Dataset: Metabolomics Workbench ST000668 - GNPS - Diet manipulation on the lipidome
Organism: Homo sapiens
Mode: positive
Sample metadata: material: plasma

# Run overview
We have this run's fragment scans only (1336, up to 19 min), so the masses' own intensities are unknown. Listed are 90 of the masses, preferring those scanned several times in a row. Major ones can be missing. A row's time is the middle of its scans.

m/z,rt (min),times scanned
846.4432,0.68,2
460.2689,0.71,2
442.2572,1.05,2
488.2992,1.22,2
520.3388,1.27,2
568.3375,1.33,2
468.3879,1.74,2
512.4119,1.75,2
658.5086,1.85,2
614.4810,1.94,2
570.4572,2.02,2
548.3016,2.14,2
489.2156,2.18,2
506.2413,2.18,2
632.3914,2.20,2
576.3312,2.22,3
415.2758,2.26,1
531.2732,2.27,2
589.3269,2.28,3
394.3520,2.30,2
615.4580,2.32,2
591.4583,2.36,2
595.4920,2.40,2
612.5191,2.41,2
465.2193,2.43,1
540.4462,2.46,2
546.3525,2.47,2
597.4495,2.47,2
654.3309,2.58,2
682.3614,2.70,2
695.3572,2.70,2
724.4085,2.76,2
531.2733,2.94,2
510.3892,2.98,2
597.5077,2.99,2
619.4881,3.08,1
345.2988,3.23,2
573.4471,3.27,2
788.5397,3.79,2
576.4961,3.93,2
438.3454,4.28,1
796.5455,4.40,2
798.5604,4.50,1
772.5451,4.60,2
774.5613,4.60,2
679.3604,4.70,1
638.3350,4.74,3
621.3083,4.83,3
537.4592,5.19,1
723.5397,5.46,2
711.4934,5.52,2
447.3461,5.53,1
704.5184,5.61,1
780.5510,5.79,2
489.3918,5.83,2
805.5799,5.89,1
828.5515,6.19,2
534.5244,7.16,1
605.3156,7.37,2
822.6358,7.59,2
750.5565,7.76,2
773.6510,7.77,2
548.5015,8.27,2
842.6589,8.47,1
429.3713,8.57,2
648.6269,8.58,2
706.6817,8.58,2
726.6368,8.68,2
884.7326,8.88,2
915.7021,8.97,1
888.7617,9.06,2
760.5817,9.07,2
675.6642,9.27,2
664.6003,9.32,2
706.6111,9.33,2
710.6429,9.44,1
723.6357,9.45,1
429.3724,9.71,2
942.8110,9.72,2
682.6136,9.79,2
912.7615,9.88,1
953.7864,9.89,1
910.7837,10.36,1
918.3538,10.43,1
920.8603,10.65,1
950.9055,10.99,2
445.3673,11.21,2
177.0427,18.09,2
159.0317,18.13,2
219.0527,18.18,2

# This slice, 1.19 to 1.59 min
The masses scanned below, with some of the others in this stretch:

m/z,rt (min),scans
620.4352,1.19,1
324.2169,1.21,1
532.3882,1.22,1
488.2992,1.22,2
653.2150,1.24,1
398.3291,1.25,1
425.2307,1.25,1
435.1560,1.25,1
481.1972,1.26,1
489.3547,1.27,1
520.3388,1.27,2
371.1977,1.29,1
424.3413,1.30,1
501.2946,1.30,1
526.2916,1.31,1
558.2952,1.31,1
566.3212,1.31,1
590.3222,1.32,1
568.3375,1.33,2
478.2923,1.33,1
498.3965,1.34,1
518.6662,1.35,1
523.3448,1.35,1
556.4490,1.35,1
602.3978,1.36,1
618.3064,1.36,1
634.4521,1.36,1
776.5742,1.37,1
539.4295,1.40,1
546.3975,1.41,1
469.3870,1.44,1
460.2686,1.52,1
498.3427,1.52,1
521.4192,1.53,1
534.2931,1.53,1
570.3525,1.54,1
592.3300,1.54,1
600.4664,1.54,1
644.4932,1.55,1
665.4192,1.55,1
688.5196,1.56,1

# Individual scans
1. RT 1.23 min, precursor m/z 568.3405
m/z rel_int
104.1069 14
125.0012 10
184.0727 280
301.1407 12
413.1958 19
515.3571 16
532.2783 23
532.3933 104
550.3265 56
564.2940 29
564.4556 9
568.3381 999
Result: Lipid: LPC 22:6 (C30H50NO7P, [M+H]+).
Annotated peaks: 104.1069: C5H14NO+ | 184.0727: C5H15NO4P+ | 301.1407: C11H26O7P+ | 550.3265: C30H49NO6P+ (H2O lost) | 568.3381: C30H51NO7P+ precursor

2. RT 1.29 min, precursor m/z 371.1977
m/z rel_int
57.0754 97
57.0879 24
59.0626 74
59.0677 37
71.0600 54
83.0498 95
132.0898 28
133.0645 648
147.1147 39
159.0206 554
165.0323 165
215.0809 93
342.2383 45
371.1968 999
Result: Fragments with one fitting formula: 83.0498 C5H7O+, 71.0600 C3H7N2+.

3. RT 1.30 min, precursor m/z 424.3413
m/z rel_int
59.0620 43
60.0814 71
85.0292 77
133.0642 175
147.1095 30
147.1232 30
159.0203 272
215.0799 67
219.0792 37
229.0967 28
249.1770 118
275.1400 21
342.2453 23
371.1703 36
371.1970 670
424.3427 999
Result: Ion formula C25H46NO4+; adduct and structure open. A better scan would help confirm this.

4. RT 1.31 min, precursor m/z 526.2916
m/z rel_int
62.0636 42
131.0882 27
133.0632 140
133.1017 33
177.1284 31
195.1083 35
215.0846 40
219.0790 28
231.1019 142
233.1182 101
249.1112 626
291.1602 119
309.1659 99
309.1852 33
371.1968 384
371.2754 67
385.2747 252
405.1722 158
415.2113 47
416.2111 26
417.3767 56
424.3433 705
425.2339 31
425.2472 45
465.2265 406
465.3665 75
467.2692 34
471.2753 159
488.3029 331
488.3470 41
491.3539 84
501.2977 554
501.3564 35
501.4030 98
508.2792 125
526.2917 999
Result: [M+H]+ of LPE 22:6, C27H44NO7P (rule-based lipid annotation).
Annotated peaks: 133.1017: C10H13+ | 215.0846: C17H11+ | 231.1019: C14H15O3+ | 233.1182: C14H17O3+ | 249.1112: C14H17O4+ | 291.1602: C17H23O4+ | 371.1968: C19H32O5P+ (C8H13NO2 lost) | 385.2747: C25H37O3+ (C2H8NO4P lost) | 465.2265: C24H36NO6P+• | 471.2753: C24H42NO6P+• | 508.2792: C27H43NO6P+ (H2O lost) | 526.2917: C27H45NO7P+ precursor

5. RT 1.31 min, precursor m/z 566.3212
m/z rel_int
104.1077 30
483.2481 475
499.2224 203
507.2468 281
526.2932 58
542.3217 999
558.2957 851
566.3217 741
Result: Ion formula C28H50NNaO7P+; adduct and structure open.

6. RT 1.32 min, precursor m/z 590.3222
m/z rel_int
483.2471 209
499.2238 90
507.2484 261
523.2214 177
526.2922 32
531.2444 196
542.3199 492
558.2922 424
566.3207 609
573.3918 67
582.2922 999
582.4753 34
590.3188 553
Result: Comes out with scan 1, and the two masses fit one molecule, C30H50NO7P, as [M+H]+ there and [M+Na]+ here. The ion is then C30H50NNaO7P+.

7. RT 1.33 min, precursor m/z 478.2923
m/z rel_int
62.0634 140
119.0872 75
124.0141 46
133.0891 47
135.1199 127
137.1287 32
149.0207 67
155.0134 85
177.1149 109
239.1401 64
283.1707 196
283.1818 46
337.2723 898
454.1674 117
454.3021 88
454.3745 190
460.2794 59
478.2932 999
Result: lysophosphatidylethanolamine; LPE 18:2; C23H44NO7P; [M+H]+.
Annotated peaks: 177.1149: C11H15NO+• | 239.1401: C10H24O4P+ | 337.2723: C21H37O3+ (C2H8NO4P lost) | 460.2794: C23H43NO6P+ (H2O lost) | 478.2932: C23H45NO7P+ precursor

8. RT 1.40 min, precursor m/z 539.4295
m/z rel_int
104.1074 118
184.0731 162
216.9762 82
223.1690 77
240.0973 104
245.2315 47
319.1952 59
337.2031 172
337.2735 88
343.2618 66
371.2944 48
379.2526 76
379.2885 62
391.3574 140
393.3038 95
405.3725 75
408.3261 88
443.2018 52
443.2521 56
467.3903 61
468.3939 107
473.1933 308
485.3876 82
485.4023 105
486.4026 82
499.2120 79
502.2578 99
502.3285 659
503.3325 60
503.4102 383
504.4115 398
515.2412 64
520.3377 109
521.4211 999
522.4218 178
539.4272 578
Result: Precursor loses H2O to 521.4211, 2 H2O to 503.4102. Fragments with one fitting formula: 104.1074 C5H14NO+.

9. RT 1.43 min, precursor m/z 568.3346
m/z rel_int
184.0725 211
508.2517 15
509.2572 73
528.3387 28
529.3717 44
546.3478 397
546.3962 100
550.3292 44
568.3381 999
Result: Best ion formula, uncertain: C28H52NNaO7P+.

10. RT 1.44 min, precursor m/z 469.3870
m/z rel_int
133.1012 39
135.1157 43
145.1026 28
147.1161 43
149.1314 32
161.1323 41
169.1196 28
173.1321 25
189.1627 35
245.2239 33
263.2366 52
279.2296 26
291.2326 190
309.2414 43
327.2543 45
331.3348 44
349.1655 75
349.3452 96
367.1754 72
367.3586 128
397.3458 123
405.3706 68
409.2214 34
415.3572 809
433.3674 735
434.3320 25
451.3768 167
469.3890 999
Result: Ion formula C28H53O5+; adduct and structure open.
Annotated peaks: 133.1012: C10H13+ | 135.1157: C10H15+ | 147.1161: C11H15+ | 161.1323: C12H17+ | 189.1627: C14H21+ | 263.2366: C18H31O+ | 309.2414: C19H33O3+ (C9H20O2 lost) | 327.2543: C19H35O4+ (C9H18O lost) | 331.3348: C24H43+ (C4H10O5 lost) | 349.3452: C24H45O+ (C4H8O4 lost) | 367.3586: C24H47O2+ (C4H6O3 lost) | 397.3458: C28H45O+ | 405.3706: C27H49O2+ (CH2O2 + H2O lost) | 415.3572: C28H47O2+ (3 H2O lost) | 433.3674: C28H49O3+ (2 H2O lost) | 451.3768: C28H51O4+ (H2O lost) | 469.3890: C28H53O5+ precursor

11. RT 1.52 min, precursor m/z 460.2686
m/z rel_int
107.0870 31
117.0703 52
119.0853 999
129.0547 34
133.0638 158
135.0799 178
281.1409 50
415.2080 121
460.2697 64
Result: Fragments with one fitting formula: 119.0853 C9H11+, 117.0703 C9H9+. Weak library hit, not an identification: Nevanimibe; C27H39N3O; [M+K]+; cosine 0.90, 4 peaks.

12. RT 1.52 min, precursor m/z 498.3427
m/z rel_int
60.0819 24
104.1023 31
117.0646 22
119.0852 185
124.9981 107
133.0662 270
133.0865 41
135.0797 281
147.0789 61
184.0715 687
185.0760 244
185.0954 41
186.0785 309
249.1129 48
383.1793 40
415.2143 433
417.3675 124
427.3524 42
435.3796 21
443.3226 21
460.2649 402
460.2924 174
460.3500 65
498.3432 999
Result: Fragments with one fitting formula: 133.0865 C6H13O3+, 119.0852 C9H11+.

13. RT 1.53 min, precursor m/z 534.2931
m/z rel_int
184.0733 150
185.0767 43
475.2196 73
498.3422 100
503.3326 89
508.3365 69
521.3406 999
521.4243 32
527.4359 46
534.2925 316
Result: Best ion formula, uncertain: C24H50KNO7P+. A better scan would help confirm this. Some main peaks are unassigned, so the spectrum may be mixed.

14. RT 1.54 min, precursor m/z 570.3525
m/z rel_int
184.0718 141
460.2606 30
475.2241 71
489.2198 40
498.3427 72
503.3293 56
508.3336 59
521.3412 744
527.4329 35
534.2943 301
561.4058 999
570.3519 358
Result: Ion formula C30H53NO7P+; adduct and structure open. A better scan would help confirm this. Some main peaks are unassigned, so the spectrum may be mixed.

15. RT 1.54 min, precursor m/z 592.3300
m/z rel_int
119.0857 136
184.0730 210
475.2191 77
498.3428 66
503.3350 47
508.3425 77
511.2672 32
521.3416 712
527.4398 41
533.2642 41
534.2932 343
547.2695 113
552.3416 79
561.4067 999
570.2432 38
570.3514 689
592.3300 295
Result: Precursor loses C2H7N to 547.2695. Fragments with one fitting formula: 119.0857 C9H11+.

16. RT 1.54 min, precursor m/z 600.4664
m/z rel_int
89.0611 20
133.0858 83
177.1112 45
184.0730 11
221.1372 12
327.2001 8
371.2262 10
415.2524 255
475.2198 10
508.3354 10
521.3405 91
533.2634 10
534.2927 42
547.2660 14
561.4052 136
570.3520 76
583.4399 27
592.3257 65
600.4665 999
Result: [M+NH4]+ of C30H62O10; a weak lead is Polidocanol, CCCCCCCCCCCCOCCOCCOCCOCCOCCOCCOCCOCCOCCO or something close to it.
Annotated peaks: 133.0858: C6H13O3+ | 177.1112: C8H17O4+ | 221.1372: C10H21O5+ | 415.2524: C18H39O10+ (C12H27N lost) | 583.4399: C30H63O10+ (NH3 lost) | 600.4665: C30H66NO10+ precursor

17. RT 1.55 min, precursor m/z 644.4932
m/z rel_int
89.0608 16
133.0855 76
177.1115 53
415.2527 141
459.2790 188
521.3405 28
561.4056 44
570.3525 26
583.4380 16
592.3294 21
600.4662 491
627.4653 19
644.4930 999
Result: Ion C32H70NO11+, likely [M+NH4]+ of C32H66O11; structure open.

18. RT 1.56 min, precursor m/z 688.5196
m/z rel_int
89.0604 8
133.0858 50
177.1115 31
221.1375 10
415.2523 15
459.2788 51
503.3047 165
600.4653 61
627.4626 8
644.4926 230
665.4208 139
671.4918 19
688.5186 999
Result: Ion C34H74NO12+, likely [M+NH4]+ of C34H70O12; structure open.

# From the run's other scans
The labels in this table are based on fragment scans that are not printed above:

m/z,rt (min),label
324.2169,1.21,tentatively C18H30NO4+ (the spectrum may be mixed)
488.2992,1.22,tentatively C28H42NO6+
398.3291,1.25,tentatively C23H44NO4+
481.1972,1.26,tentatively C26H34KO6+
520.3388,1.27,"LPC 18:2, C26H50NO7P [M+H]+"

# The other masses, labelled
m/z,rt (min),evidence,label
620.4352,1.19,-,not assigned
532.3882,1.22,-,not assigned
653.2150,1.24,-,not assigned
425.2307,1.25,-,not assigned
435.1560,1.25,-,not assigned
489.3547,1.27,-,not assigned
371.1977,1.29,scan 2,not assigned
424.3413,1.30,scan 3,probably C25H46NO4+
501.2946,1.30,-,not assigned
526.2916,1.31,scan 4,"LPE 22:6, C27H44NO7P [M+H]+"
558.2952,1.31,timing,probably [M+K]+ of the molecule that gives 520.3388 (LPC 18:2)
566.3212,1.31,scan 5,probably C28H50NNaO7P+
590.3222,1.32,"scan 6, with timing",probably [M+Na]+ of the molecule that gives 568.3375 (LPC 22:6)
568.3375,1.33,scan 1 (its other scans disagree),"LPC 22:6, C30H50NO7P [M+H]+"
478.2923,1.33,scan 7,"LPE 18:2, C23H44NO7P [M+H]+"
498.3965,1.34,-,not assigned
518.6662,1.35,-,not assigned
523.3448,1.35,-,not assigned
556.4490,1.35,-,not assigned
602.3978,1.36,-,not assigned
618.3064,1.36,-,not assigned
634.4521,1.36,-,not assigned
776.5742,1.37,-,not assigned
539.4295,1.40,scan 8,not assigned
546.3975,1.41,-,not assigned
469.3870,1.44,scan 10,C28H53O5+
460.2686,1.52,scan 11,not assigned
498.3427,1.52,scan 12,not assigned
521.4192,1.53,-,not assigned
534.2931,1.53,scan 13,tentatively C24H50KNO7P+ (the spectrum may be mixed)
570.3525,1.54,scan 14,probably C30H53NO7P+ (the spectrum may be mixed)
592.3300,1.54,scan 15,not assigned
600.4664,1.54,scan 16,"tentatively Polidocanol or an isomer, C30H62O10 [M+NH4]+, usually a lab contaminant"
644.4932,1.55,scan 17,"probably C32H66O11 [M+NH4]+, in a PEG-type series, so probably a contaminant"
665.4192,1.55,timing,"probably [M+K]+ of the molecule that gives 644.4932 (C32H66O11), in a PEG-type series, so probably a contaminant"
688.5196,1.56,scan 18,"probably C34H70O12 [M+NH4]+, in a PEG-type series, so probably a contaminant"

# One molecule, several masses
- At 1.27 min, 2 masses probably come from one molecule, LPC 18:2 (C26H50NO7P): 520.3388 [M+H]+ and 558.2952 [M+K]+.
- At 1.33 min, 2 masses probably come from one molecule, LPC 22:6 (C30H50NO7P): 568.3375 [M+H]+ and 590.3222 [M+Na]+.
- At 1.55 min, 2 masses probably come from one molecule, C32H66O11, in a PEG-type series, so probably a contaminant: 644.4932 [M+NH4]+ and 665.4192 [M+K]+.